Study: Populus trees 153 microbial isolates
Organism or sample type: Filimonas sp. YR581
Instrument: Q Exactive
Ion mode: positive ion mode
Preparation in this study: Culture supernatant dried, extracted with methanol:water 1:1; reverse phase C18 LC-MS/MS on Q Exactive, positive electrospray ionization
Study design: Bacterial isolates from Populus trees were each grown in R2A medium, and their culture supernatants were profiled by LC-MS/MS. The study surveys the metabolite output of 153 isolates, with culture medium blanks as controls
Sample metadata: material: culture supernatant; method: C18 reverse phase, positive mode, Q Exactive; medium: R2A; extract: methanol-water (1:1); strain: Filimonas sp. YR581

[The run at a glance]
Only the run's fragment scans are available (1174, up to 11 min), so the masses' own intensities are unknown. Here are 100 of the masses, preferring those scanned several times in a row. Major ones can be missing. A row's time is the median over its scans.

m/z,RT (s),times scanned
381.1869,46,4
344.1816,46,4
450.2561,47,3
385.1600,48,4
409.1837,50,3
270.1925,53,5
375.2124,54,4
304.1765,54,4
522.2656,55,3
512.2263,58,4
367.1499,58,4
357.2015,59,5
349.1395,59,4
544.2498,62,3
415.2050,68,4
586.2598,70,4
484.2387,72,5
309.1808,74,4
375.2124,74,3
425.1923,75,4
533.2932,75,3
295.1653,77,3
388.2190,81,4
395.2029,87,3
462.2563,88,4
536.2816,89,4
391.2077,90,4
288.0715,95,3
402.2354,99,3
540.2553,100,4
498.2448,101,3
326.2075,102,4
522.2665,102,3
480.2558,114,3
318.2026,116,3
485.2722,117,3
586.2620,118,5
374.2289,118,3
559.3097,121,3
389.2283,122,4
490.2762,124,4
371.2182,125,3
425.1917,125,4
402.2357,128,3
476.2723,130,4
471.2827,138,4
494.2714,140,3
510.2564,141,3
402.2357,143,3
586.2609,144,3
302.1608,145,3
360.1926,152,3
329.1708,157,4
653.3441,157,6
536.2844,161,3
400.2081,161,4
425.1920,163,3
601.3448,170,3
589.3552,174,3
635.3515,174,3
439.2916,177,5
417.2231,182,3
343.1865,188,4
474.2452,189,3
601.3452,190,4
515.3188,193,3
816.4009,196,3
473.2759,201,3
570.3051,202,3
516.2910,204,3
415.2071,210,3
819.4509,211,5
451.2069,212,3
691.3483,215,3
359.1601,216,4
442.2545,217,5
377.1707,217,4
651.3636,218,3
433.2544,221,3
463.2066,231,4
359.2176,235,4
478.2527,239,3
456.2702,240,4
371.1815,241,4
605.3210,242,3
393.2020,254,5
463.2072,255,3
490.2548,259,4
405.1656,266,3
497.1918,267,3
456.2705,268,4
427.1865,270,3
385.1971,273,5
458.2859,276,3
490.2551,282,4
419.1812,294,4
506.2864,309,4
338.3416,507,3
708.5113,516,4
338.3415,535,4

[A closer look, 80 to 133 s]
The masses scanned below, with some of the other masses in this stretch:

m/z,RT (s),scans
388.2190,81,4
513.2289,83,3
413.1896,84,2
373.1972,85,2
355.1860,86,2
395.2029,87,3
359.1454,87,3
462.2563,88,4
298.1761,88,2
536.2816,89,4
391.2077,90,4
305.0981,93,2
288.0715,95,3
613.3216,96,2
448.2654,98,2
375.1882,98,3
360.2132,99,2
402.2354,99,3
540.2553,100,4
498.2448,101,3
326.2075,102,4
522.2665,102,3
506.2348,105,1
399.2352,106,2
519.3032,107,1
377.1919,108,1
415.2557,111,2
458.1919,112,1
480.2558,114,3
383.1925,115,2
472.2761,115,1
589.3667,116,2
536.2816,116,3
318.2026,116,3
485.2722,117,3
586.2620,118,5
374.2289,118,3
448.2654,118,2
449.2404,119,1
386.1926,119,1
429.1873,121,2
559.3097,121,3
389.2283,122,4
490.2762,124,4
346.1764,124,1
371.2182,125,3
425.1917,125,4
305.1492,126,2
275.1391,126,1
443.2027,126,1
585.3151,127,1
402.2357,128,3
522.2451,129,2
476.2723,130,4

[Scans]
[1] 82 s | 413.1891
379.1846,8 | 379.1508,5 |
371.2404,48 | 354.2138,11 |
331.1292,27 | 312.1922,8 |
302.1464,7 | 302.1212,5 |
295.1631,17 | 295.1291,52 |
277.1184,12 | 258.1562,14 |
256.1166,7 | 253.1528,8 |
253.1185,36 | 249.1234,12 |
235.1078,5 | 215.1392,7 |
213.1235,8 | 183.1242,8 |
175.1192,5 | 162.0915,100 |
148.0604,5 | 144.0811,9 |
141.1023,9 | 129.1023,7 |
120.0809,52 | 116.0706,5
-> Tentative composition C17H30N2NaO8+. This ion alone may not settle the call. Confidence 0.69.
Assigned peaks: 116.0706 C5H10NO2+ | 141.1023 C7H13N2O+ | 144.0811 C10H10N+ | 148.0604 C5H10NO4+ | 162.0915 C10H12NO+ | 213.1235 C10H17N2O3+ | 215.1392 C10H19N2O3+ | 253.1185 C12H17N2O4+ | 253.1528 C11H22N2NaO3+ | 256.1166 C10H19NNaO5+ | 277.1184 C14H17N2O4+ | 295.1291 C14H19N2O5+ | 295.1631 C13H24N2NaO4+ | 302.1212 C11H21NNaO7+

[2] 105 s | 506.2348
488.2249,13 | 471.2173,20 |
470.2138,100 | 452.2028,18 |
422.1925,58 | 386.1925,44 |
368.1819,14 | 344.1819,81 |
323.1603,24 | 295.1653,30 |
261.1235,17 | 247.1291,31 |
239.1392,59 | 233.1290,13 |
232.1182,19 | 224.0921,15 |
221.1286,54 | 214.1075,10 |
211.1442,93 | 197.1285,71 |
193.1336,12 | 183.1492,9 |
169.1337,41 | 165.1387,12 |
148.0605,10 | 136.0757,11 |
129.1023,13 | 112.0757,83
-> Likely formula C21H35N3O11 ([M+H]+, ion C21H36N3O11+). Confidence 0.90.
Assigned peaks: 112.0757 C6H10NO+ | 136.0757 C8H10NO+ | 148.0605 C5H10NO4+ | 165.1387 C10H17N2+ | 169.1337 C9H17N2O+ | 183.1492 C10H19N2O+ | 193.1336 C11H17N2O+ | 197.1285 C10H17N2O2+ | 211.1442 C11H19N2O2+ | 214.1075 C10H16NO4+ | 221.1286 C12H17N2O2+ | 224.0921 C11H14NO4+ | 232.1182 C10H18NO5+ | 233.1290 C13H17N2O2+ | 239.1392 C12H19N2O3+ | 247.1291 C10H19N2O5+ | 261.1235 C14H17N2O3+ | 295.1653 C15H23N2O4+ | 323.1603 C16H23N2O5+ | 344.1819 C15H26N3O6+ | 368.1819 C17H26N3O6+ | 386.1925 C17H28N3O7+ | 422.1925 C20H28N3O7+ | 452.2028 C21H30N3O8+ loss of 3 H2O | 470.2138 C21H32N3O9+ loss of 2 H2O | 488.2249 C21H34N3O10+ loss of H2O

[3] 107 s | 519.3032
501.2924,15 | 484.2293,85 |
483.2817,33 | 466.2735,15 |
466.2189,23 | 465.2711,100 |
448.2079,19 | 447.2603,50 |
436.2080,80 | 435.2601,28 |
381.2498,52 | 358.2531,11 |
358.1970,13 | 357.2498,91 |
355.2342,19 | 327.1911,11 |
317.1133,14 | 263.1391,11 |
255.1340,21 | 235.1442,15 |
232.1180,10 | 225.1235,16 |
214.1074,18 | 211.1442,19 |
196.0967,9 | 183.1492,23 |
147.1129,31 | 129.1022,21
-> Likely formula C23H42N4O9 ([M+H]+, ion C23H43N4O9+). Confidence 0.91.
Assigned peaks: 147.1129 C6H15N2O2+ | 183.1492 C10H19N2O+ | 196.0967 C10H14NO3+ | 211.1442 C11H19N2O2+ | 214.1074 C10H16NO4+ | 225.1235 C11H17N2O3+ | 232.1180 C10H18NO5+ | 235.1442 C13H19N2O2+ | 255.1340 C12H19N2O4+ | 263.1391 C14H19N2O3+ | 327.1911 C16H27N2O5+ | 357.2498 C17H33N4O4+ | 358.1970 C16H28N3O6+ | 465.2711 C23H37N4O6+ loss of 3 H2O | 483.2817 C23H39N4O7+ loss of 2 H2O | 501.2924 C23H41N4O8+ loss of H2O

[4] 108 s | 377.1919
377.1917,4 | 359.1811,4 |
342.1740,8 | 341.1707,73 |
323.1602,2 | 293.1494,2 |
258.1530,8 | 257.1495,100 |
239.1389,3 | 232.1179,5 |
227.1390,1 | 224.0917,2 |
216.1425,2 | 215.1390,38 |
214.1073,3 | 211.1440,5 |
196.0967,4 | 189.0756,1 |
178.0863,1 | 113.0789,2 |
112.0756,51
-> Likely formula C16H28N2O8 ([M+H]+, ion C16H29N2O8+). Confidence 0.77.
Assigned peaks: 112.0756 C6H10NO+ | 196.0967 C10H14NO3+ | 211.1440 C11H19N2O2+ | 215.1390 C10H19N2O3+ | 232.1179 C10H18NO5+ | 257.1495 C12H21N2O4+ | 341.1707 C16H25N2O6+ loss of 2 H2O | 359.1811 C16H27N2O7+ loss of H2O | 377.1917 C16H29N2O8+ (precursor)

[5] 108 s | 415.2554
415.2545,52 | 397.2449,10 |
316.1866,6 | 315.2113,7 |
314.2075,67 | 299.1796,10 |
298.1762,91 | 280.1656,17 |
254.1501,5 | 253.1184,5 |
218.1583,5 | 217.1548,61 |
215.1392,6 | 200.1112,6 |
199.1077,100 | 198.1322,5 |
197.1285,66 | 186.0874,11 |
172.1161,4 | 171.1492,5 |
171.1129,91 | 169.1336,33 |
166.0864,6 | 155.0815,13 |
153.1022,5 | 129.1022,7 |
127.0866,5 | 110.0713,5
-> Likely formula C19H34N4O6 ([M+H]+, ion C19H35N4O6+). Confidence 0.99. Likely class: Polypeptides.
Assigned peaks: 110.0713 C5H8N3+ | 127.0866 C6H11N2O+ | 153.1022 C8H13N2O+ | 155.0815 C7H11N2O2+ | 166.0864 C9H12NO2+ | 169.1336 C9H17N2O+ | 171.1129 C8H15N2O2+ | 171.1492 C9H19N2O+ | 186.0874 C7H12N3O3+ | 197.1285 C10H17N2O2+ | 199.1077 C9H15N2O3+ | 215.1392 C10H19N2O3+ | 217.1548 C10H21N2O3+ | 253.1184 C12H17N2O4+ | 254.1501 C12H20N3O3+ | 280.1656 C14H22N3O3+ | 298.1762 C14H24N3O4+ | 314.2075 C15H28N3O4+ | 316.1866 C14H26N3O5+ loss of C5H9NO | 397.2449 C19H33N4O5+ loss of H2O | 415.2545 C19H35N4O6+ (precursor)
Structure candidates for C19H34N4O6 [M+H]+, most likely first: CC(C)C(NC(=O)C(NC(=O)C1CCCN1C(=O)C(N)C(C)O)C(C)C)C(=O)O (in silico) 0.18 | something else 0.82

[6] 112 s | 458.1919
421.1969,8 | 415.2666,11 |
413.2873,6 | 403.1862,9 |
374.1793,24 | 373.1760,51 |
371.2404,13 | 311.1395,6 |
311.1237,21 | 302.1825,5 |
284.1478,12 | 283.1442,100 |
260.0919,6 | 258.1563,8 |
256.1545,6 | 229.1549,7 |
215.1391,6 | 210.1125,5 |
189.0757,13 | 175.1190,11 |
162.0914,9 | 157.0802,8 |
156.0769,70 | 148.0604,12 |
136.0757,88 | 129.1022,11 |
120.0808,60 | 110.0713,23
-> Likely formula C23H27N3O7 ([M+H]+, ion C23H28N3O7+). Confidence 0.96.
Assigned peaks: 110.0713 C5H8N3+ | 136.0757 C8H10NO+ | 148.0604 C5H10NO4+ | 156.0769 C6H10N3O2+ | 162.0914 C10H12NO+ | 189.0757 C8H13O5+ | 210.1125 C11H16NO3+ | 215.1391 C10H19N2O3+ | 229.1549 C11H21N2O3+ | 256.1545 C13H22NO4+ | 260.0919 C14H14NO4+ | 283.1442 C17H19N2O2+ | 311.1237 C14H19N2O6+ | 311.1395 C18H19N2O3+ | 373.1760 C20H25N2O5+ loss of C3H3NO2 | 403.1862 C21H27N2O6+ loss of C2HNO
Structure candidates for C23H27N3O7 [M+H]+, most likely first: Phe-Tyr-Glu, NC(Cc1ccccc1)C(=O)NC(Cc1ccc(O)cc1)C(=O)NC(CCC(=O)O)C(=O)O 0.47 | Tyr-Phe-Glu, NC(Cc1ccc(O)cc1)C(=O)NC(Cc1ccccc1)C(=O)NC(CCC(=O)O)C(=O)O 0.04 | something else 0.49

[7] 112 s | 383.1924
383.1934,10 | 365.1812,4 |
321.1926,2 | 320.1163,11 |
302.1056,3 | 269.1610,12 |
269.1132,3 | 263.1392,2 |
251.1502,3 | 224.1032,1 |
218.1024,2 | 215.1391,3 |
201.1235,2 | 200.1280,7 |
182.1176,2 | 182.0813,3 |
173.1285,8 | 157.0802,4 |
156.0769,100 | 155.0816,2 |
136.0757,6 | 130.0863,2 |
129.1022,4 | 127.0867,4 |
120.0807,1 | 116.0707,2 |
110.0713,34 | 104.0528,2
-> Likely formula C17H26N4O6 ([M+H]+, ion C17H27N4O6+). Confidence 0.96.
Assigned peaks: 110.0713 C5H8N3+ | 136.0757 C8H10NO+ | 156.0769 C6H10N3O2+ | 173.1285 C8H17N2O2+ | 200.1280 C10H18NO3+ | 269.1610 C12H21N4O3+ | 365.1812 C17H25N4O5+ loss of H2O | 383.1934 C17H27N4O6+ (precursor)
Structure candidates for C17H26N4O6 [M+H]+, most likely first: CC(C)CC(NC(=O)CCCC(=O)O)C(=O)NC(Cc1cnc[nH]1)C(=O)O (in silico) 0.14 | something else 0.86

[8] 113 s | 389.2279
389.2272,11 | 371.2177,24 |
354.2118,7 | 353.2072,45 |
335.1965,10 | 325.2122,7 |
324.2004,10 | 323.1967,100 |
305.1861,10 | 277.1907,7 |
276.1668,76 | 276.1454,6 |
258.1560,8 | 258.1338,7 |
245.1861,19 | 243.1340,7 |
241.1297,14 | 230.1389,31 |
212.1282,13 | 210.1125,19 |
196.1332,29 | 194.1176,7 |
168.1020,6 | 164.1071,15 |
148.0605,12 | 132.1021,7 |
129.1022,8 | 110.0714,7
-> Likely formula C18H32N2O7 ([M+H]+, ion C18H33N2O7+). Confidence 0.91.
Assigned peaks: 132.1021 C6H14NO2+ | 148.0605 C5H10NO4+ | 164.1071 C10H14NO+ | 168.1020 C9H14NO2+ | 194.1176 C11H16NO2+ | 196.1332 C11H18NO2+ | 210.1125 C11H16NO3+ | 212.1282 C11H18NO3+ | 230.1389 C11H20NO4+ | 243.1340 C11H19N2O4+ | 245.1861 C12H25N2O3+ | 258.1338 C12H20NO5+ | 276.1454 C12H22NO6+ | 277.1907 C16H25N2O2+ | 305.1861 C17H25N2O3+ | 323.1967 C17H27N2O4+ | 325.2122 C17H29N2O4+ loss of CH2O2 + H2O | 335.1965 C18H27N2O4+ loss of 3 H2O | 353.2072 C18H29N2O5+ loss of 2 H2O | 371.2177 C18H31N2O6+ loss of H2O | 389.2272 C18H33N2O7+ (precursor)

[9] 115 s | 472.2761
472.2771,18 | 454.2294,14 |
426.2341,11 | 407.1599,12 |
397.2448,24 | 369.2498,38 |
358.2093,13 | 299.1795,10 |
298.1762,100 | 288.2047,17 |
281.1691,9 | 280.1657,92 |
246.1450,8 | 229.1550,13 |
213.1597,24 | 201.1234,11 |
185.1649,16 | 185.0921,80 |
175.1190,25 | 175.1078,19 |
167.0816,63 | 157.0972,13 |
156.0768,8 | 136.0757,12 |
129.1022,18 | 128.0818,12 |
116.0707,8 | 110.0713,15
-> Likely formula C21H37N5O7 ([M+H]+, ion C21H38N5O7+). Confidence 0.94.
Assigned peaks: 110.0713 C5H8N3+ | 116.0707 C5H10NO2+ | 128.0818 C5H10N3O+ | 136.0757 C8H10NO+ | 156.0768 C6H10N3O2+ | 157.0972 C7H13N2O2+ | 167.0816 C8H11N2O2+ | 175.1078 C7H15N2O3+ | 175.1190 C6H15N4O2+ | 185.0921 C8H13N2O3+ | 185.1649 C10H21N2O+ | 201.1234 C9H17N2O3+ | 213.1597 C11H21N2O2+ | 229.1550 C11H21N2O3+ | 246.1450 C10H20N3O4+ | 280.1657 C14H22N3O3+ | 298.1762 C14H24N3O4+ | 358.2093 C15H28N5O5+ | 369.2498 C18H33N4O4+ | 397.2448 C19H33N4O5+ loss of C2H5NO2 | 426.2341 C19H32N5O6+ loss of C2H6O | 472.2771 C21H38N5O7+ (precursor)

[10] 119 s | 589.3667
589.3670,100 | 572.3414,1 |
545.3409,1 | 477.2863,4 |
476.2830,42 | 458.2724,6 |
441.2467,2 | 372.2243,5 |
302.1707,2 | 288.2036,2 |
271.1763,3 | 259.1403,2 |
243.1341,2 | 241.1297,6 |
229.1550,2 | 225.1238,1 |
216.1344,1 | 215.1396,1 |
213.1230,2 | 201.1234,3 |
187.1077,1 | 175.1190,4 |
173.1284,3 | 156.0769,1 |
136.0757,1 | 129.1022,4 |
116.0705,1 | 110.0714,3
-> Likely formula C25H48N8O8 ([M+H]+, ion C25H49N8O8+). Confidence 0.96.
Assigned peaks: 110.0714 C5H8N3+ | 173.1284 C8H17N2O2+ | 175.1190 C6H15N4O2+ | 201.1234 C9H17N2O3+ | 213.1230 C10H17N2O3+ | 229.1550 C11H21N2O3+ | 241.1297 C10H17N4O3+ | 271.1763 C12H23N4O3+ | 288.2036 C12H26N5O3+ | 372.2243 C16H30N5O5+ | 441.2467 C19H33N6O6+ | 458.2724 C19H36N7O6+ | 476.2830 C19H38N7O7+ | 589.3670 C25H49N8O8+ (precursor)

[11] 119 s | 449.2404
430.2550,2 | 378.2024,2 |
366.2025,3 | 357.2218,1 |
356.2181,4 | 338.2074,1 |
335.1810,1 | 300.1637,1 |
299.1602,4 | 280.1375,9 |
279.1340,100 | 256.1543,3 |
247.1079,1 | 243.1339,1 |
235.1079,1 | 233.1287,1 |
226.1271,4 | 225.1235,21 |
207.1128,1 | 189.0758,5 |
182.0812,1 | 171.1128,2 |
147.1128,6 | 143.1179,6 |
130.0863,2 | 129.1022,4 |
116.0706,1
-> Likely formula C22H32N4O6 ([M+H]+, ion C22H33N4O6+). Confidence 0.95. Likely class: Polypeptides.
Assigned peaks: 143.1179 C7H15N2O+ | 147.1128 C6H15N2O2+ | 189.0758 C8H13O5+ | 225.1235 C11H17N2O3+ | 279.1340 C14H19N2O4+ | 299.1602 C14H23N2O5+

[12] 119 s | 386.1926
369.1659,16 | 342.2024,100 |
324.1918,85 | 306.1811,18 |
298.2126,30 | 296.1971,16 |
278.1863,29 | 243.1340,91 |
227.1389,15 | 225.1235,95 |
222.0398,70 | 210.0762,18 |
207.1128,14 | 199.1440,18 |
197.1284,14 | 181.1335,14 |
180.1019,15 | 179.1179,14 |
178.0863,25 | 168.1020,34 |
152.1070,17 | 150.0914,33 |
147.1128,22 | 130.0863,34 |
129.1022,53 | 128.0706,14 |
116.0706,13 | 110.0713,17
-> Likely formula C17H27N3O7 ([M+H]+, ion C17H28N3O7+). Confidence 0.80.
Assigned peaks: 110.0713 C5H8N3+ | 116.0706 C5H10NO2+ | 128.0706 C6H10NO2+ | 130.0863 C6H12NO2+ | 147.1128 C6H15N2O2+ | 150.0914 C9H12NO+ | 152.1070 C9H14NO+ | 168.1020 C9H14NO2+ | 178.0863 C10H12NO2+ | 179.1179 C10H15N2O+ | 180.1019 C10H14NO2+ | 181.1335 C10H17N2O+ | 197.1284 C10H17N2O2+ | 199.1440 C10H19N2O2+ | 207.1128 C11H15N2O2+ | 210.0762 C10H12NO4+ | 225.1235 C11H17N2O3+ | 227.1389 C11H19N2O3+ | 243.1340 C11H19N2O4+ | 278.1863 C15H24N3O2+ | 296.1971 C15H26N3O3+ loss of C2H2O4 | 298.2126 C15H28N3O3+ loss of C2O4 | 306.1811 C16H24N3O3+ loss of CH4O4 | 324.1918 C16H26N3O4+ loss of CH2O3 | 342.2024 C16H28N3O5+ loss of CO2 | 369.1659 C17H25N2O7+ loss of NH3

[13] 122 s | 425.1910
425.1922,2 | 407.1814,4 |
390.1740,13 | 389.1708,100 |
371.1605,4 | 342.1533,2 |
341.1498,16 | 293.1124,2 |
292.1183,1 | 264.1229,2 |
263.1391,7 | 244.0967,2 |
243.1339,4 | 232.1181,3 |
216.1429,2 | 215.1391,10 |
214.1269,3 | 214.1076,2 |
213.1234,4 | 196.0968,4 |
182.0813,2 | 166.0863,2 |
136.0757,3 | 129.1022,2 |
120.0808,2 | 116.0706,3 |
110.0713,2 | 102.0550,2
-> Likely formula C20H28N2O8 ([M+H]+, ion C20H29N2O8+). Confidence 0.94. Likely class: Carboxylic acids and derivatives.
Assigned peaks: 213.1234 C10H17N2O3+ | 215.1391 C10H19N2O3+ | 243.1339 C11H19N2O4+ | 263.1391 C14H19N2O3+ | 341.1498 C19H21N2O4+ | 389.1708 C20H25N2O6+ loss of 2 H2O | 425.1922 C20H29N2O8+ (precursor)
Structure candidates for C20H28N2O8 [M+H]+, most likely first: O=C(O)C(Cc1ccccc1)NC(=O)C1CCCN1CC(=O)C(O)C(O)C(O)CO (in silico) 0.07 | O=C(O)C(Cc1ccccc1)NC(=O)C1CCCN1CC1(O)OC(CO)C(O)C1O (in silico) 0.06 | something else 0.87

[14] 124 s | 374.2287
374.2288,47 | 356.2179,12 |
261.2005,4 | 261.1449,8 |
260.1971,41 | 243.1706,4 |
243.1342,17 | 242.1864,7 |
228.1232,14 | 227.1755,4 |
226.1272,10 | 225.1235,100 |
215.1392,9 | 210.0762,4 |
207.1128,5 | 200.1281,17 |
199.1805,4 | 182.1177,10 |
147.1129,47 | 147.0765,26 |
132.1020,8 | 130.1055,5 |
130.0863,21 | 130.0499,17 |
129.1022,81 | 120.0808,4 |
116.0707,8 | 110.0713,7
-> Likely formula C17H31N3O6 ([M+H]+, ion C17H32N3O6+). Confidence 0.99.
Assigned peaks: 110.0713 C5H8N3+ | 116.0707 C5H10NO2+ | 130.0499 C5H8NO3+ | 130.0863 C6H12NO2+ | 132.1020 C6H14NO2+ | 147.0765 C5H11N2O3+ | 147.1129 C6H15N2O2+ | 182.1177 C10H16NO2+ | 199.1805 C11H23N2O+ | 200.1281 C10H18NO3+ | 215.1392 C10H19N2O3+ | 225.1235 C11H17N2O3+ | 228.1232 C11H18NO4+ | 242.1864 C12H24N3O2+ | 243.1342 C11H19N2O4+ | 260.1971 C12H26N3O3+ | 261.1449 C11H21N2O5+ | 356.2179 C17H30N3O5+ loss of H2O | 374.2288 C17H32N3O6+ (precursor)

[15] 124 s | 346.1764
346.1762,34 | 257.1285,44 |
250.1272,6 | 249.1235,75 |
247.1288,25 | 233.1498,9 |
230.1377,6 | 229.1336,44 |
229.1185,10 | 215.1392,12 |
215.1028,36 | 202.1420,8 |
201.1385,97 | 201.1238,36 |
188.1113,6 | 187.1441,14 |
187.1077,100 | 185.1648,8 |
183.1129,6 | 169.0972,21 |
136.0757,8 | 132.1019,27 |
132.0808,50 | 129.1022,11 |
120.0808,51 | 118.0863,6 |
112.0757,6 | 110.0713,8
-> Tentative composition C18H24N3O4+. This ion alone may not settle the call. Confidence 0.77.
Assigned peaks: 110.0713 C5H8N3+ | 112.0757 C6H10NO+ | 118.0863 C5H12NO2+ | 132.0808 C9H10N+ | 132.1019 C6H14NO2+ | 136.0757 C8H10NO+ | 169.0972 C8H13N2O2+ | 183.1129 C9H15N2O2+ | 187.1077 C8H15N2O3+ | 187.1441 C9H19N2O2+ | 201.1238 C9H17N2O3+ | 201.1385 C13H17N2+ | 215.1028 C9H15N2O4+ | 215.1392 C10H19N2O3+ | 229.1185 C10H17N2O4+ | 229.1336 C14H17N2O+ | 249.1235 C13H17N2O3+ loss of C5H7NO | 257.1285 C15H17N2O2+ loss of C3H7NO2 | 346.1762 C18H24N3O4+ (precursor)

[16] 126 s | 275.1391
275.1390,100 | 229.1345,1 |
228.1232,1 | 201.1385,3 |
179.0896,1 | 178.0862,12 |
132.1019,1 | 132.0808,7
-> The ion is C15H19N2O3+. Confidence 0.99.
Assigned peaks: 132.0808 C9H10N+ | 132.1019 C6H14NO2+ | 178.0862 C10H12NO2+ loss of C5H7NO | 201.1385 C13H17N2+ loss of C2H2O3 | 229.1345 C14H17N2O+ loss of CH2O2 | 275.1390 C15H19N2O3+ (precursor)

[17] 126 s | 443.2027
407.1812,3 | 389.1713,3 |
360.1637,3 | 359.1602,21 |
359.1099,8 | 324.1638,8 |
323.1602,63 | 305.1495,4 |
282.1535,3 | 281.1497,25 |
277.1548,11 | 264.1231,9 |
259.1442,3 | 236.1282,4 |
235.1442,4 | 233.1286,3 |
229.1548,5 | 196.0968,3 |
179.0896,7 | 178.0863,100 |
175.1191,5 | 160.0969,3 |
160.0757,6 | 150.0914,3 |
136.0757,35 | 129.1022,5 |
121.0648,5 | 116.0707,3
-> Likely formula C20H30N2O9 ([M+H]+, ion C20H31N2O9+). Confidence 0.88.
Assigned peaks: 121.0648 C8H9O+ | 136.0757 C8H10NO+ | 160.0757 C10H10NO+ | 178.0863 C10H12NO2+ | 229.1548 C11H21N2O3+ | 236.1282 C13H18NO3+ | 264.1231 C14H18NO4+ | 277.1548 C15H21N2O3+ | 281.1497 C14H21N2O4+ | 305.1495 C16H21N2O4+ | 323.1602 C16H23N2O5+ | 359.1099 C14H19N2O9+ loss of C6H12 | 359.1602 C19H23N2O5+

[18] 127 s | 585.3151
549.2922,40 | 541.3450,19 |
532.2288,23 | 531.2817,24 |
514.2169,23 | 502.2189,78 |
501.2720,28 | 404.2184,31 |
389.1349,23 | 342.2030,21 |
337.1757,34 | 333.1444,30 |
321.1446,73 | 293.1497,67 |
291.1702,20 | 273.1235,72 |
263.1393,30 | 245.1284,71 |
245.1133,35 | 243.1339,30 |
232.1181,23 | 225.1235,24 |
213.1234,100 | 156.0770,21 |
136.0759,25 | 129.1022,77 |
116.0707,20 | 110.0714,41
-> Small ions: 156.0770 C6H10N3O2+, 136.0759 C8H10NO+, 116.0707 C5H10NO2+, 110.0714 C5H8N3+. Possible markers: 136.0759 (tyrosine immonium), 110.0714 (histidine immonium). No formula scored well. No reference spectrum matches.

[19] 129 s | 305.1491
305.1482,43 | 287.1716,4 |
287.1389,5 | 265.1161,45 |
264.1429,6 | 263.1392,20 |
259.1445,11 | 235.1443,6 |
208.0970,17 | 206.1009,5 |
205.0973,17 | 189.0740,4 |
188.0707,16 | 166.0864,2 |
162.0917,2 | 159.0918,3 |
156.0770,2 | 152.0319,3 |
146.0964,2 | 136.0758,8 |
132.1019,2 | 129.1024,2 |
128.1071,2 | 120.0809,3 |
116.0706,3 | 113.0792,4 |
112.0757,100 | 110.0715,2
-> Likely formula C16H20N2O4 ([M+H]+, ion C16H21N2O4+). Confidence 0.75.
Assigned peaks: 112.0757 C6H10NO+ | 136.0758 C8H10NO+ | 188.0707 C11H10NO2+ | 205.0973 C11H13N2O2+ | 208.0970 C11H14NO3+ loss of C5H7NO | 235.1443 C13H19N2O2+ loss of C3H2O2 | 259.1445 C15H19N2O2+ loss of CH2O2 | 263.1392 C14H19N2O3+ loss of C2H2O | 287.1389 C16H19N2O3+ loss of H2O | 305.1482 C16H21N2O4+ (precursor)
Structure candidates for C16H20N2O4 [M+H]+, most likely first: CC(=O)N1CCCC1C(=O)NC(Cc1ccccc1)C(=O)O 0.22 | something else 0.78

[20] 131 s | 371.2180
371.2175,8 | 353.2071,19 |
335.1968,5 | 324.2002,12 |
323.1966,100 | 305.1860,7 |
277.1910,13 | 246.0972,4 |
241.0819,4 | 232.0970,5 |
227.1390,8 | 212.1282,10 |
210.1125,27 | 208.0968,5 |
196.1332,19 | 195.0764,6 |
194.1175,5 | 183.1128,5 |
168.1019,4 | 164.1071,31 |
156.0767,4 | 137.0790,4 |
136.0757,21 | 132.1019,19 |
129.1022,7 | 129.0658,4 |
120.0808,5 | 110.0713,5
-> This mass peaks at the same time as that of scan 8, and the two masses fit one molecule, C18H32N2O7, as [M+H]+ there and [M+H-H2O]+ here. So this ion is probably C18H31N2O6+.
Assigned peaks: 132.1019 C6H14NO2+ | 136.0757 C8H10NO+ | 164.1071 C10H14NO+ | 183.1128 C9H15N2O2+ | 194.1175 C11H16NO2+ | 195.0764 C9H11N2O3+ | 196.1332 C11H18NO2+ | 208.0968 C11H14NO3+ | 210.1125 C11H16NO3+ | 212.1282 C11H18NO3+ | 227.1390 C11H19N2O3+ | 246.0972 C10H16NO6+ | 277.1910 C16H25N2O2+ loss of C2H6O4 | 305.1860 C17H25N2O3+ | 323.1966 C17H27N2O4+ loss of CH4O2 | 335.1968 C18H27N2O4+ loss of 2 H2O | 353.2071 C18H29N2O5+ loss of H2O | 371.2175 C18H31N2O6+ (precursor)

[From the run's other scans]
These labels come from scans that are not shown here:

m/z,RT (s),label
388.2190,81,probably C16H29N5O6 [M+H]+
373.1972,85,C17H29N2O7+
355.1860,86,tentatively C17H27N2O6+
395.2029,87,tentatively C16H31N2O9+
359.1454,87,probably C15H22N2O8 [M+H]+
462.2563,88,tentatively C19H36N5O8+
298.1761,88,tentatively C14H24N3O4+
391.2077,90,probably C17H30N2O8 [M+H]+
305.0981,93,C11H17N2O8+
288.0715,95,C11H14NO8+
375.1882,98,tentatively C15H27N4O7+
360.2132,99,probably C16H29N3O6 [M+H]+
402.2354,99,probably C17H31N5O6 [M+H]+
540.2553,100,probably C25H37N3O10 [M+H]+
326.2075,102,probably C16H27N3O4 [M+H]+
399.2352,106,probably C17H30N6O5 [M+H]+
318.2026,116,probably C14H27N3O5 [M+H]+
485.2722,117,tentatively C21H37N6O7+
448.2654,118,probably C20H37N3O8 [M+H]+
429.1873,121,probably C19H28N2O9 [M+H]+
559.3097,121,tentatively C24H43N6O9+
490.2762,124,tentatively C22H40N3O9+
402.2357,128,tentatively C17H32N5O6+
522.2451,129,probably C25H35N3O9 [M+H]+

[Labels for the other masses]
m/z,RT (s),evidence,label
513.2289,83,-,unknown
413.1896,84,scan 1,tentatively C17H30N2NaO8+
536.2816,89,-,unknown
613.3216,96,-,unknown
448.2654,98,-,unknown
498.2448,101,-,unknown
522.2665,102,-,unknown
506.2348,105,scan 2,probably C21H35N3O11 [M+H]+
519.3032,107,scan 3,probably C23H42N4O9 [M+H]+
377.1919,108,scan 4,probably C16H28N2O8 [M+H]+
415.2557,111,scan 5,probably C19H34N4O6 [M+H]+
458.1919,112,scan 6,probably C23H27N3O7 [M+H]+
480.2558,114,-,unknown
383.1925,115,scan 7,probably C17H26N4O6 [M+H]+
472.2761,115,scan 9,probably C21H37N5O7 [M+H]+
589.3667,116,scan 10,probably C25H48N8O8 [M+H]+
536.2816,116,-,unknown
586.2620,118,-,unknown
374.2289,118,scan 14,probably C17H31N3O6 [M+H]+
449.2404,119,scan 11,probably C22H32N4O6 [M+H]+
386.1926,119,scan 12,probably C17H27N3O7 [M+H]+
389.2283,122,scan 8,probably C18H32N2O7 [M+H]+
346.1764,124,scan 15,tentatively C18H24N3O4+
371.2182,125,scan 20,tentatively C18H31N2O6+
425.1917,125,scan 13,probably C20H28N2O8 [M+H]+
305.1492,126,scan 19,probably C16H20N2O4 [M+H]+
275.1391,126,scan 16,C15H19N2O3+
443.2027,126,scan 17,probably C20H30N2O9 [M+H]+
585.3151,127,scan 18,unknown
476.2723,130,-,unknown